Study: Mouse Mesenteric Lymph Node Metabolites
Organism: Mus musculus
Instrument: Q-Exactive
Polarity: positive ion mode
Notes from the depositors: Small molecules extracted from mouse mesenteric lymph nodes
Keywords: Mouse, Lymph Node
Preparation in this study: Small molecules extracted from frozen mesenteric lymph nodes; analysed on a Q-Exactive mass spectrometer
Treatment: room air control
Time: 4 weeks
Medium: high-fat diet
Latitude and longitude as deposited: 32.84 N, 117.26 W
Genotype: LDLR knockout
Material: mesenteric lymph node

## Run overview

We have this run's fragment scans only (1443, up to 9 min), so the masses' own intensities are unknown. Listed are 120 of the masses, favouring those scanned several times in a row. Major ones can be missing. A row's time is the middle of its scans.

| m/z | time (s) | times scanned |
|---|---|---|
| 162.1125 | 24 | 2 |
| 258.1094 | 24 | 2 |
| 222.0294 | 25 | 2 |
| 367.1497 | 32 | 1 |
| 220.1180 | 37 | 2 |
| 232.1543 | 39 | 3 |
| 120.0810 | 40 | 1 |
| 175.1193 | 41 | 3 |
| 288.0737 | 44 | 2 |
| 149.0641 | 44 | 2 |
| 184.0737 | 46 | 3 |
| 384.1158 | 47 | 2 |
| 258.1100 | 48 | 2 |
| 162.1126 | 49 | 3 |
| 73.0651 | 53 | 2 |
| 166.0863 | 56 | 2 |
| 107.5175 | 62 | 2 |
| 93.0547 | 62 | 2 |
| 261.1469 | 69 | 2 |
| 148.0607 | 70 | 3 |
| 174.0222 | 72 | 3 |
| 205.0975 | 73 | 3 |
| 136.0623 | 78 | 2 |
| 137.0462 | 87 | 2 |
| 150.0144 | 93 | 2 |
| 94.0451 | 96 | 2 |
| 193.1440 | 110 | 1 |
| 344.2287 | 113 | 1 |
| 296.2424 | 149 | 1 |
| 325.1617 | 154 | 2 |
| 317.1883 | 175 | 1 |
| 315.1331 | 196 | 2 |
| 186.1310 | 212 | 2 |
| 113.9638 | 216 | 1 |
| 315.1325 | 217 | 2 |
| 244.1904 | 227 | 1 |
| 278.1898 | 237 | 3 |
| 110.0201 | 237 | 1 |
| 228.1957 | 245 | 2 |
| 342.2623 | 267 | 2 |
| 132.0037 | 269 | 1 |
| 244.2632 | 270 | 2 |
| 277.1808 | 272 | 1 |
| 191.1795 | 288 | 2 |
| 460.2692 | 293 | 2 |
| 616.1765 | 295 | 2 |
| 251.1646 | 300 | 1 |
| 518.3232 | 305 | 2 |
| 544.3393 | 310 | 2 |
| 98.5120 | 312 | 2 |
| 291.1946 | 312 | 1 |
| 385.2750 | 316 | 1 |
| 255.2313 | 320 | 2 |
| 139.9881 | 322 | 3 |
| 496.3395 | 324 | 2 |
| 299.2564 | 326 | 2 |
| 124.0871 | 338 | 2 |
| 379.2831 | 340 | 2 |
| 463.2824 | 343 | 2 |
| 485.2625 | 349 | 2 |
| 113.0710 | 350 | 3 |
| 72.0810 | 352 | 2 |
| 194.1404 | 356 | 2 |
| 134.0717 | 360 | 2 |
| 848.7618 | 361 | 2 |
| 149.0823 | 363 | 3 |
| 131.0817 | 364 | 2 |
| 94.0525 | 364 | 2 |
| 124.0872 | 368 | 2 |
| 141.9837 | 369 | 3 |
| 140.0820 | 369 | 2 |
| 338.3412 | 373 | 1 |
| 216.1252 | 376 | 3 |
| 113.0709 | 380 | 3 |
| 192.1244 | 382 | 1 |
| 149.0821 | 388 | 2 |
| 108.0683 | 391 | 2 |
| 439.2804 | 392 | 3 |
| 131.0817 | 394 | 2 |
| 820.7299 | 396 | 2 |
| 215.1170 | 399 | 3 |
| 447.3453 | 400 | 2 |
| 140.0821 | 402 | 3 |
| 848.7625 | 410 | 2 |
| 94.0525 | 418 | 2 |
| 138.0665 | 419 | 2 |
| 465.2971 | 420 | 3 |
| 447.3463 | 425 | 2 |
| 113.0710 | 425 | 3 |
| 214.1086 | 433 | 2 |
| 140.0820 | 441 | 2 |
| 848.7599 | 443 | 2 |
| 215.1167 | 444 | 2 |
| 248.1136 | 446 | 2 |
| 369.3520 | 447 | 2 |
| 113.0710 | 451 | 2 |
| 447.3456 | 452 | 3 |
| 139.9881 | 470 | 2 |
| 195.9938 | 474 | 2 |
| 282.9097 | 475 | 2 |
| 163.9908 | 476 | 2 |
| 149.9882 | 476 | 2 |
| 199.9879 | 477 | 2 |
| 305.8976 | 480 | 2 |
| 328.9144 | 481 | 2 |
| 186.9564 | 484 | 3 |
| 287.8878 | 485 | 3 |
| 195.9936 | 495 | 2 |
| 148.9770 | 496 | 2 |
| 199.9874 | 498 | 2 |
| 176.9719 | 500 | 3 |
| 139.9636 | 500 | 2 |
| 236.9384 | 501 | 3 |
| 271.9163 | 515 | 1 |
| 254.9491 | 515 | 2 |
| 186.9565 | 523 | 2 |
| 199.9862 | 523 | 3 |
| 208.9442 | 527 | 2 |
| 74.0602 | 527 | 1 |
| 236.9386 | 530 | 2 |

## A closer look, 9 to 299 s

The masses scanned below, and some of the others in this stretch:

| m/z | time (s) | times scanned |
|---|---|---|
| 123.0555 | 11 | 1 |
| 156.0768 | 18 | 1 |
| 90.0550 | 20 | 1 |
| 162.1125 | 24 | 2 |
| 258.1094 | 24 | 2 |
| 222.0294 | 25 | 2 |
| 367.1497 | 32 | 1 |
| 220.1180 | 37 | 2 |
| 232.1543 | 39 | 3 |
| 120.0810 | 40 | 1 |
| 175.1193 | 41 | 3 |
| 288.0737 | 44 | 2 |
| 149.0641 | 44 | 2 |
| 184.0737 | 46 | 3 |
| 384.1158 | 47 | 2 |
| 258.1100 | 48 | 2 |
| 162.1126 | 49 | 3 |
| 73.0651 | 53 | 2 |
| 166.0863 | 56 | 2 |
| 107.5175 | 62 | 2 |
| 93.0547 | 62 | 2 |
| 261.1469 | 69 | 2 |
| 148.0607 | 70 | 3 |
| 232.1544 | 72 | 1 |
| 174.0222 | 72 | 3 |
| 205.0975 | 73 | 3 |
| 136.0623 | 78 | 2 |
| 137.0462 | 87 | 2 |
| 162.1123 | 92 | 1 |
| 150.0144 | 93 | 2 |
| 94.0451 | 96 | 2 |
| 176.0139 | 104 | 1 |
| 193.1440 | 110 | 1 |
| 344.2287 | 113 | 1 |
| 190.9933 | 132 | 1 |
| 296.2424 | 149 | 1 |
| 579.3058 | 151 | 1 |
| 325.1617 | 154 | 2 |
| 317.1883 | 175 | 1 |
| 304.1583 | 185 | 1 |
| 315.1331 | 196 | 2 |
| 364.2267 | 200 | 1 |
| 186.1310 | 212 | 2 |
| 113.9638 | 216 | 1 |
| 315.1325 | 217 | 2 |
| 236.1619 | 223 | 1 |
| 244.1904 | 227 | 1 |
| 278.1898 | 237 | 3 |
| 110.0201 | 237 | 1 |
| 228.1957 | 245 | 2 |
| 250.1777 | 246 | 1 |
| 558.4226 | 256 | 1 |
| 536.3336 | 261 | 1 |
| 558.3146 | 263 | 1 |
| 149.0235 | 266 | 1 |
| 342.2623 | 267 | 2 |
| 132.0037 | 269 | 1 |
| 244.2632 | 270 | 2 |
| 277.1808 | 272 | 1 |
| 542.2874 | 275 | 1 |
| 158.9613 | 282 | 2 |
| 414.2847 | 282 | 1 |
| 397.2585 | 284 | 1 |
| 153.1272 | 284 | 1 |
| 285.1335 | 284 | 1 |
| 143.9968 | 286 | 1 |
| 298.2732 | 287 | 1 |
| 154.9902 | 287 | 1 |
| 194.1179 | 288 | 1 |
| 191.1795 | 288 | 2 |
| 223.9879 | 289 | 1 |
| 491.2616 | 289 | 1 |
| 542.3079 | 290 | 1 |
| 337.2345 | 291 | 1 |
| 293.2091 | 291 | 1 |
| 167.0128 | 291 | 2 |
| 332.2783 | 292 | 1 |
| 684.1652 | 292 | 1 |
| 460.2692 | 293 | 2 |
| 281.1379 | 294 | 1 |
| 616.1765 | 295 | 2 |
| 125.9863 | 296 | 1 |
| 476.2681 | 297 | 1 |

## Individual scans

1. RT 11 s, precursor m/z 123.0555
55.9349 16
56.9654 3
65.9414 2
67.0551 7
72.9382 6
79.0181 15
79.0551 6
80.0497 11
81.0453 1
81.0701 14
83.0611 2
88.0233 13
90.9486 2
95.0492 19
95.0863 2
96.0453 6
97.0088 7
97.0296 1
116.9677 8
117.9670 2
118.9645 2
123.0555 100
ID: Ion C6H7N2O+, likely [M+H]+ of C6H6N2O; structure open.

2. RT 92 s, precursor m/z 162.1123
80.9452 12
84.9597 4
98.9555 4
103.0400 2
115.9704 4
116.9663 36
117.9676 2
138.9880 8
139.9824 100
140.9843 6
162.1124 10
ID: The ion is C7H16NO3+. Some main peaks are unassigned, so the spectrum may be mixed.

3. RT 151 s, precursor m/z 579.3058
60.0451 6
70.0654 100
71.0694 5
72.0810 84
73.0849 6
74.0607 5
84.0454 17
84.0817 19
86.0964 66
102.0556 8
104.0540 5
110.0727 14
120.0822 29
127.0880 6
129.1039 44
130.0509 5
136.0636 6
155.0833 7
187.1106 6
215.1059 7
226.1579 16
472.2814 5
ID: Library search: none. No formula scored well. Small ions: 102.0556 C4H8NO2+, 86.0964 C5H12N+, 84.0817 C5H10N+, 84.0454 C4H6NO+, 74.0607 C3H8NO+, 72.0810 C4H10N+, 70.0654 C4H8N+, 60.0451 C2H6NO+. Possible markers: 86.0964 (leucine or isoleucine immonium), 84.0817 (lysine or pipecolate immonium), 84.0454 (glutamate or glutamine fragment).

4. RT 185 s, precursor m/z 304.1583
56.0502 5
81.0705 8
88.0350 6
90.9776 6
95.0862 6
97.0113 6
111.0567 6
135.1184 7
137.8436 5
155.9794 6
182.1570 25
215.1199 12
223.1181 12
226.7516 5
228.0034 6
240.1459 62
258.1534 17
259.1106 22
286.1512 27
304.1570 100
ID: The ion is C14H26NO4S+. This scan alone may not settle the call.

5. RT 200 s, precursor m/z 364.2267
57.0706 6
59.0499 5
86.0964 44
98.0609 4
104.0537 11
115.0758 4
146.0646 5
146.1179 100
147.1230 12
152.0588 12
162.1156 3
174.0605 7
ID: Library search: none. No formula scored well. Small ions: 86.0964 C5H12N+, 57.0706 C4H9+. Possible markers: 86.0964 (leucine or isoleucine immonium).

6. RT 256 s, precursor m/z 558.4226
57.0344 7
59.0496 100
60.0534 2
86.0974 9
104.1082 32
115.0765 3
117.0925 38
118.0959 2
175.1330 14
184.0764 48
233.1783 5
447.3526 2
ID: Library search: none. No formula scored well. Small ions: 104.1082 C5H14NO+, 86.0974 C5H12N+, 59.0496 C3H7O+, 57.0344 C3H5O+. Possible markers: 104.1082 (choline).

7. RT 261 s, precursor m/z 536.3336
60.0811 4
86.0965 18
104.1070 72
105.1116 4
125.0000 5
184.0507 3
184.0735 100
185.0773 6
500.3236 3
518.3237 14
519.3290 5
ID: Tentatively the lipid LPC 18:2;O (C26H50NO8P, [M+H]+). Estimated probability 0.95.
Peak assignments:
  m/z 518.3237 C26H49NO7P+ loss of H2O
  m/z 184.0735 C5H15NO4P+
  m/z 125.0000 C2H6O4P+
  m/z 104.1070 C5H14NO+
  m/z 86.0965 C5H12N+
  m/z 60.0811 C3H10N+

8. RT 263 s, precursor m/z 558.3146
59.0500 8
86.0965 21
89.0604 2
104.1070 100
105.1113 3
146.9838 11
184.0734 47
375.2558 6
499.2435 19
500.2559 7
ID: Appears at about the same time as scan 7, and together they fit one molecule, C26H50NO8P, as [M+H]+ there and [M+Na]+ here. Without that clue: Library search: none. No formula scored well. Mass differences fit C3H9N to 499.2435. Small ions: 104.1070 C5H14NO+, 86.0965 C5H12N+, 59.0500 C3H7O+. Possible markers: 104.1070 (choline).

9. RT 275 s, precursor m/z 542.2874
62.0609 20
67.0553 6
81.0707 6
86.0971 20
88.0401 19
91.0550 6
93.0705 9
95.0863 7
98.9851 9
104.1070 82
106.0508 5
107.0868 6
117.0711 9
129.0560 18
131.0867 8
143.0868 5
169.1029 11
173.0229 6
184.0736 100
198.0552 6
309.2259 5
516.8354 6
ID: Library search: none. No formula scored well. Small ions: 143.0868 C11H11+, 131.0867 C10H11+, 117.0711 C9H9+, 107.0868 C8H11+, 104.1070 C5H14NO+, 95.0863 C7H11+, 93.0705 C7H9+, 91.0550 C7H7+, 88.0401 C3H6NO2+, 86.0971 C5H12N+, 81.0707 C6H9+, 67.0553 C5H7+, 62.0609 C2H8NO+. Possible markers: 104.1070 (choline).

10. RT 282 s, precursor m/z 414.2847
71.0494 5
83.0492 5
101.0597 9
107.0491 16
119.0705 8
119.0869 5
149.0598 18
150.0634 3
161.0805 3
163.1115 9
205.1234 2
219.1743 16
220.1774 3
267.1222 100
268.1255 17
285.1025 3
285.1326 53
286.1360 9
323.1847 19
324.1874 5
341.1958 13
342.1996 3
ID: The ion is C22H40NO6+. Some main peaks are unassigned, so the spectrum may be mixed.

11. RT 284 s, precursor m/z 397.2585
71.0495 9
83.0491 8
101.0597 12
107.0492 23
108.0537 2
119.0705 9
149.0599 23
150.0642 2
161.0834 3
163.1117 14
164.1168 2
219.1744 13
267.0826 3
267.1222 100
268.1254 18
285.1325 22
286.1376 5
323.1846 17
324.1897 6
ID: [M+H]+ of C22H36O6, probably CC(C)(C)c1cc(CCC(=O)OCC(CO)(CO)CO)cc(C(C)(C)C)c1O. Estimated probability 0.71.
Peak assignments:
  m/z 323.1846 C18H27O5+ loss of C4H10O
  m/z 285.1325 C14H21O6+
  m/z 267.1222 C14H19O5+
  m/z 219.1744 C15H23O+ (piece *Cc1cc(C(C)(C)C)c(O)c(C(C)(C)C)c1)
  m/z 163.1117 C11H15O+
  m/z 149.0599 C9H9O2+
  m/z 119.0705 C5H11O3+ (piece *CC(CO)(CO)CO)
  m/z 107.0492 C7H7O+ hydroxybenzyl
  m/z 101.0597 C5H9O2+
  m/z 83.0491 C5H7O+
  m/z 71.0495 C4H7O+
Ranked candidates for C22H36O6 [M+H]+:
  CC(C)(C)c1cc(CCC(=O)OCC(CO)(CO)CO)cc(C(C)(C)C)c1O (0.71)
  CC(C)(C)c1cc(CCC(=O)C(O)C(CO)(CO)CO)cc(C(C)(C)C)c1O (0.03)
  something else (0.26)

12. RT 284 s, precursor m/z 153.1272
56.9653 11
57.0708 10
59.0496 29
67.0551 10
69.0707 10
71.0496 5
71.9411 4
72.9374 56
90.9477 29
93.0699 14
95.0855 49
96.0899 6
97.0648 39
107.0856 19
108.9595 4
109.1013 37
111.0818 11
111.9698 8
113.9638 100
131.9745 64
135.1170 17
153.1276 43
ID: The ion is C10H17O+.

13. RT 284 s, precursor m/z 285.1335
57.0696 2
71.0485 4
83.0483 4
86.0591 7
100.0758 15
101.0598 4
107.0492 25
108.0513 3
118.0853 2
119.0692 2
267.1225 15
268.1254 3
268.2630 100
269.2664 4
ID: The ion is C14H21O6+. This scan alone may not settle the call. Some main peaks are unassigned, so the spectrum may be mixed.

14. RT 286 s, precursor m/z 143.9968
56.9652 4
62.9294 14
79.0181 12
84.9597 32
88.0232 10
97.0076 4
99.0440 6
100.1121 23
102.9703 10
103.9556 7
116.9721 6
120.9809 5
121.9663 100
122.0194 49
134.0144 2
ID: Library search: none. No formula scored well. Small ions: 79.0181 C5H3O+.

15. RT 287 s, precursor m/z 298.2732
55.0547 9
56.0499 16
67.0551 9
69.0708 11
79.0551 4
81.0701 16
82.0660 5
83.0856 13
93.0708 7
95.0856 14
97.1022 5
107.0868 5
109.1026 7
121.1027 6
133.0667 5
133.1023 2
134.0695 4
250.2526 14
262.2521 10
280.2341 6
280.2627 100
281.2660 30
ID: Tentatively the lipid SPB 18:2;O2 (C18H35NO2, [M+H]+). Estimated probability 0.59.
Peak assignments:
  m/z 280.2627 C18H34NO+ loss of H2O
  m/z 262.2521 C18H32N+ loss of 2 H2O
  m/z 250.2526 C17H32N+ loss of CH4O2
  m/z 107.0868 C8H11+
  m/z 97.1022 C7H13+
  m/z 95.0856 C7H11+
  m/z 93.0708 C7H9+
  m/z 83.0856 C6H11+
  m/z 82.0660 C5H8N+
  m/z 81.0701 C6H9+
  m/z 69.0708 C5H9+
  m/z 67.0551 C5H7+
  m/z 56.0499 C3H6N+
  m/z 55.0547 C4H7+

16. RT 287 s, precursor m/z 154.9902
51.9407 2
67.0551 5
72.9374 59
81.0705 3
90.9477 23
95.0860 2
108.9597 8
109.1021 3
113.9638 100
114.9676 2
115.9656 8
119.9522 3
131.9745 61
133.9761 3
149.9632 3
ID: Reads as inorganic or metal-containing ion. Estimated probability 0.80.

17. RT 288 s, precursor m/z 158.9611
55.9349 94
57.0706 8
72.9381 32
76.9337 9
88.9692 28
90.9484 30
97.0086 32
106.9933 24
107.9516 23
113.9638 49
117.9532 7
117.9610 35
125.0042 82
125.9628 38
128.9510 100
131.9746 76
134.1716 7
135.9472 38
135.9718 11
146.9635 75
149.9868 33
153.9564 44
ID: Reads as inorganic or metal-containing ion. Estimated probability 0.80.

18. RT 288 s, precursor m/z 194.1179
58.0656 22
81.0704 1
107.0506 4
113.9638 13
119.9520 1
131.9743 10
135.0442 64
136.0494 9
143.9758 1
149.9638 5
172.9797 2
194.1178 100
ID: Ion C11H16NO2+, likely [M+H]+ of C11H15NO2; structure open. This scan alone may not settle the call. Estimated probability 0.83.
Peak assignments:
  m/z 194.1178 C11H16NO2+ (precursor)
  m/z 135.0442 C8H7O2+ loss of C3H9N
  m/z 58.0656 C3H8N+

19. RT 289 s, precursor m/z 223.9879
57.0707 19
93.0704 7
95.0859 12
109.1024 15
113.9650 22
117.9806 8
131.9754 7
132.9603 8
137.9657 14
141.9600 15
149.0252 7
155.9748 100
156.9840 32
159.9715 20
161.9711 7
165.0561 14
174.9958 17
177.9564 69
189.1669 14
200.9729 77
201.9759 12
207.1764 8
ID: Reads as inorganic or metal-containing ion. Estimated probability 0.80.

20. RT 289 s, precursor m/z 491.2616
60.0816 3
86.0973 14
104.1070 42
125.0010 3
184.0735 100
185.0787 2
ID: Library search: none. No formula scored well. Small ions: 104.1070 C5H14NO+, 86.0973 C5H12N+. Possible markers: 104.1070 (choline).

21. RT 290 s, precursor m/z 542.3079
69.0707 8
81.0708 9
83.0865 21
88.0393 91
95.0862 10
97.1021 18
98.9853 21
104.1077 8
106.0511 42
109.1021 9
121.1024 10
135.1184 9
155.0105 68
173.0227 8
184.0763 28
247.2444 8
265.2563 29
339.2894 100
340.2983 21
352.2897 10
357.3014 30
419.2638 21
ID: Tentatively the lipid LPS 18:0;O (C24H48NO10P, [M+H]+). Estimated probability 0.63.
Peak assignments:
  m/z 357.3014 C21H41O4+
  m/z 339.2894 C21H39O3+
  m/z 184.0763 C12H10NO+
  m/z 155.0105 C3H8O5P+
  m/z 121.1024 C9H13+
  m/z 109.1021 C8H13+
  m/z 106.0511 C3H8NO3+
  m/z 104.1077 C5H14NO+
  m/z 98.9853 H4O4P+
  m/z 97.1021 C7H13+
  m/z 95.0862 C7H11+
  m/z 88.0393 C3H6NO2+
  m/z 83.0865 C6H11+
  m/z 81.0708 C6H9+
  m/z 69.0707 C5H9+

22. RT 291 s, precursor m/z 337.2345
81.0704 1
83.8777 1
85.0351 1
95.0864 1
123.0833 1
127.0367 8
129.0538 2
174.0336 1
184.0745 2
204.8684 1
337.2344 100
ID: Ion formula probably C18H34NaO4+. Estimated probability 0.72.
Peak assignments:
  m/z 337.2344 C18H34NaO4+ (precursor)
  m/z 129.0538 C6H9O3+
  m/z 127.0367 C4H8NaO3+
  m/z 95.0864 C7H11+
  m/z 81.0704 C6H9+
Ranked candidates for C18H34O4 [M+Na]+:
  1-O-methyl 6-O-undecyl hexanedioate, CCCCCCCCCCCOC(=O)CCCCC(=O)OC (0.11)
  something else (0.89)

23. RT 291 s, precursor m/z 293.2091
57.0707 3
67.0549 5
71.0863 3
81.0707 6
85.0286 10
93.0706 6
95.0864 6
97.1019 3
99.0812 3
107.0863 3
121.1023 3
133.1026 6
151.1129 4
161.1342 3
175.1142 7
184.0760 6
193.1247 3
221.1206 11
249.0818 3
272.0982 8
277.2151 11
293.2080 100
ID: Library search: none. No formula scored well. Small ions: 99.0812 C6H11O+, 97.1019 C7H13+, 95.0864 C7H11+, 93.0706 C7H9+, 85.0286 C4H5O2+, 81.0707 C6H9+, 71.0863 C5H11+, 67.0549 C5H7+, 57.0707 C4H9+.

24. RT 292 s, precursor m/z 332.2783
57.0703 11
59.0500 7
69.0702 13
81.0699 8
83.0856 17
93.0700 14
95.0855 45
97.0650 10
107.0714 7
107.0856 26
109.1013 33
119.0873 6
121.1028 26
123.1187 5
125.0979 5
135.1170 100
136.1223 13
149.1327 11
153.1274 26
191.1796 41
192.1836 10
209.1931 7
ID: Ion C18H38NO4+, likely [M+NH4]+ of C18H34O4; structure open. Estimated probability 0.89.
Peak assignments:
  m/z 153.1274 C10H17O+
  m/z 149.1327 C11H17+
  m/z 135.1170 C10H15+
  m/z 109.1013 C8H13+
  m/z 107.0856 C8H11+
  m/z 107.0714 C4H11O3+
  m/z 97.0650 C6H9O+
  m/z 95.0855 C7H11+
  m/z 93.0700 C7H9+
  m/z 83.0856 C6H11+
  m/z 81.0699 C6H9+
  m/z 69.0702 C5H9+
  m/z 59.0500 C3H7O+
  m/z 57.0703 C4H9+
Ranked candidates for C18H34O4 [M+NH4]+:
  CC(C)CC(C)(C#CC(C)(CC(C)C)OCCO)OCCO (0.29)
  something else (0.71)

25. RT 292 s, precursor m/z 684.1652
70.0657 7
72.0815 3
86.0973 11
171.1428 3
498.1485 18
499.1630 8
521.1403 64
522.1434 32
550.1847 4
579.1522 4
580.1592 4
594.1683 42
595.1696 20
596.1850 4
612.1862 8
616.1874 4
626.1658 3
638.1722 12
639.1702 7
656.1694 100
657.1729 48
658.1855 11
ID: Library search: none. No formula scored well. Mass differences fit CO to 656.1694. Small ions: 86.0973 C5H12N+, 70.0657 C4H8N+.

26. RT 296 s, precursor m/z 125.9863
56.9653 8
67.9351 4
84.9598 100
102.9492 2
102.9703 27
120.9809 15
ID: Probably not a sample metabolite as such: calcium adduct ion, CaC3H4NO2+. Estimated probability 0.65.

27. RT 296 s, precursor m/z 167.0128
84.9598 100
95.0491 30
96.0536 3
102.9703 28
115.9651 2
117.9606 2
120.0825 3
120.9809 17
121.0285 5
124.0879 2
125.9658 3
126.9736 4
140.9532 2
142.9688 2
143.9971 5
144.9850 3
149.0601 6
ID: Reads as inorganic or metal-containing ion. Estimated probability 0.80.

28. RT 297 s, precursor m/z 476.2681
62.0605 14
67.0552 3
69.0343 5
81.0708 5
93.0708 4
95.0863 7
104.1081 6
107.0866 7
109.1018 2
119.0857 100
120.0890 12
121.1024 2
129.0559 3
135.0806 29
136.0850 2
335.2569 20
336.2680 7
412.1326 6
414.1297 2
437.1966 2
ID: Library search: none. No formula scored well. Small ions: 119.0857 C9H11+, 107.0866 C8H11+, 104.1081 C5H14NO+, 95.0863 C7H11+, 81.0708 C6H9+, 69.0343 C4H5O+, 62.0605 C2H8NO+.

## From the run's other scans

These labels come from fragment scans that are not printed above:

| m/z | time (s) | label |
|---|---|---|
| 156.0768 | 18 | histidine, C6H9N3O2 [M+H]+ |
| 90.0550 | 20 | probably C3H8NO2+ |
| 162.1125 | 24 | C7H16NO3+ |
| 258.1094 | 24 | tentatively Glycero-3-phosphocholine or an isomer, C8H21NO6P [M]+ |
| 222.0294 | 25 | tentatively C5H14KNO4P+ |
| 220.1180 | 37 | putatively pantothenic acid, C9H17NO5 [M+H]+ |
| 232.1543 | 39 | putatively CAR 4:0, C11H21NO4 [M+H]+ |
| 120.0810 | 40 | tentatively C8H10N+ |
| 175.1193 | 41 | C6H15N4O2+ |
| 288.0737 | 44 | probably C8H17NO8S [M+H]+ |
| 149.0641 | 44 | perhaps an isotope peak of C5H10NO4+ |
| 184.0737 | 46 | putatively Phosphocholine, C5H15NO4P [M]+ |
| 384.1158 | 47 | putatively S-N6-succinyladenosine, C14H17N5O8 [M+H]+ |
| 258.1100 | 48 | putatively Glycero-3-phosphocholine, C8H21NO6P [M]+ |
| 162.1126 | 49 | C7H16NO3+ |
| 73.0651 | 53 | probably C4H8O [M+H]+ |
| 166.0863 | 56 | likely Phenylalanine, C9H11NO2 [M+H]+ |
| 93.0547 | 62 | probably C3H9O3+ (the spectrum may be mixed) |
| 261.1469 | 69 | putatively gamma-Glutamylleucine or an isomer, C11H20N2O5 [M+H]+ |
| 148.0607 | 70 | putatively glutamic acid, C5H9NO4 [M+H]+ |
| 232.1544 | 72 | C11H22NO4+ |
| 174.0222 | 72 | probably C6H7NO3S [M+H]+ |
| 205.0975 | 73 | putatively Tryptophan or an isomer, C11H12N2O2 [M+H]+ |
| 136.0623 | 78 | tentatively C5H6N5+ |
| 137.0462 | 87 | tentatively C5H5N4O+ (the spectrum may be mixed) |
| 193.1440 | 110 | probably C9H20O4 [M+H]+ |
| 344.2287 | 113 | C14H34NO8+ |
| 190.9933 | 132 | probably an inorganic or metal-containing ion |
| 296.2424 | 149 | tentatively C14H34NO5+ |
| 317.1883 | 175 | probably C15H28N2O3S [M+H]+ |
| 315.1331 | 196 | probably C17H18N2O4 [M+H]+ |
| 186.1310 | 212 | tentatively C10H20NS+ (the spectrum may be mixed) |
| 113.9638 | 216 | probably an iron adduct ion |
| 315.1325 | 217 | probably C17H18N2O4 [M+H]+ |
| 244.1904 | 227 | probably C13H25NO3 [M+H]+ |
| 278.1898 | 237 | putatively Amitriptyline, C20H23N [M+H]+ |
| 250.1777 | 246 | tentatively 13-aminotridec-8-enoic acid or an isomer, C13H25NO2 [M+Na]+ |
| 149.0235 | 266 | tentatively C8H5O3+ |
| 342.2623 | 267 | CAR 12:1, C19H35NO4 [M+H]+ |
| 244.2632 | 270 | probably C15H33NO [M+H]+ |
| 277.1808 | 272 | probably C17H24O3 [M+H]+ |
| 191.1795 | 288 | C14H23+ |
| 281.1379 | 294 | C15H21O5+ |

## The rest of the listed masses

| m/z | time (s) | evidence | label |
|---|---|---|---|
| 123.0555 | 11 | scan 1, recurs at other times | probably C6H6N2O [M+H]+ (perhaps background, or a peak's tail) |
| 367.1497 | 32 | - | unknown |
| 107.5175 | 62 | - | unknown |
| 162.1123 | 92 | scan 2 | probably C7H16NO3+ (the spectrum may be mixed) |
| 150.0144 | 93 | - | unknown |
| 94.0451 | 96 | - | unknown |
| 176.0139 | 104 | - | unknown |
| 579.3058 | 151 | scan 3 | unknown |
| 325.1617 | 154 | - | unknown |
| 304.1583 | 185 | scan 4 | probably C14H26NO4S+ |
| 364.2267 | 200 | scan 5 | unknown |
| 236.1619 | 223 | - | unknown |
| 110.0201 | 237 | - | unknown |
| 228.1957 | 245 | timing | probably [M+H]+ of the molecule that gives 250.1777 (tentatively 13-aminotridec-8-enoic acid or an isomer) |
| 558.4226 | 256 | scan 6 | unknown |
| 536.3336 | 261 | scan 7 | tentatively LPC 18:2;O, C26H50NO8P [M+H]+ |
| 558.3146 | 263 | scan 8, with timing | probably [M+Na]+ of the molecule that gives 536.3336 (tentatively LPC 18:2;O) |
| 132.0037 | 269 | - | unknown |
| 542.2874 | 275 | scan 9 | unknown |
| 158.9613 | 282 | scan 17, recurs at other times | probably an inorganic or metal-containing ion (perhaps background, or a peak's tail) |
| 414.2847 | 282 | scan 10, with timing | probably [M+NH4]+ of the molecule that gives 397.2585 (C22H36O6), usually a lab contaminant |
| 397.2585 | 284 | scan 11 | likely CC(C)(C)c1cc(CCC(=O)OCC(CO)(CO)CO)cc(C(C)(C)C)c1O, C22H36O6 [M+H]+, usually a lab contaminant |
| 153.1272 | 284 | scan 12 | probably C10H17O+ |
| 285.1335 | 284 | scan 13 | probably C14H21O6+ (the spectrum may be mixed) |
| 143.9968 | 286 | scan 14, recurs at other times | unknown (perhaps background, or a peak's tail) |
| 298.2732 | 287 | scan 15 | tentatively SPB 18:2;O2, C18H35NO2 [M+H]+ |
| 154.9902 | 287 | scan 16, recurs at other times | probably an inorganic or metal-containing ion (perhaps background, or a peak's tail) |
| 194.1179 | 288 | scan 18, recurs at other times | probably C11H15NO2 [M+H]+ (perhaps background, or a peak's tail) |
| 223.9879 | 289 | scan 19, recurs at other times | probably an inorganic or metal-containing ion (perhaps background, or a peak's tail) |
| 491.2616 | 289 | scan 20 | unknown |
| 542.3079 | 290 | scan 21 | tentatively LPS 18:0;O, C24H48NO10P [M+H]+ |
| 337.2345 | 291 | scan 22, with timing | probably [M+Na]+ of the molecule that gives 332.2783 (C18H34O4) |
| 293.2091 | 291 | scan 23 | unknown |
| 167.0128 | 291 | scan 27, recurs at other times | probably an inorganic or metal-containing ion (perhaps background, or a peak's tail) |
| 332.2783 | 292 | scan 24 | probably C18H34O4 [M+NH4]+ |
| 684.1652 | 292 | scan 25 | unknown |
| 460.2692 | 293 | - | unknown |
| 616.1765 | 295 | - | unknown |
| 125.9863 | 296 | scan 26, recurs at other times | probably a calcium adduct ion (perhaps background, or a peak's tail) |
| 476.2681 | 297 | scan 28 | unknown |

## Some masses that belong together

- At 246 s, 2 masses probably come from one molecule, tentatively 13-aminotridec-8-enoic acid or an isomer (C13H25NO2): 250.1777 [M+Na]+ and 228.1957 [M+H]+.
- At 261 s, 2 masses probably come from one molecule, tentatively LPC 18:2;O (C26H50NO8P): 536.3336 [M+H]+ and 558.3146 [M+Na]+.
- At 284 s, 2 masses probably come from one molecule, likely CC(C)(C)c1cc(CCC(=O)OCC(CO)(CO)CO)cc(C(C)(C)C)c1O (C22H36O6), usually a lab contaminant: 397.2585 [M+H]+ and 414.2847 [M+NH4]+.
- At 292 s, 2 masses probably come from one molecule, C18H34O4: 332.2783 [M+NH4]+ and 337.2345 [M+Na]+.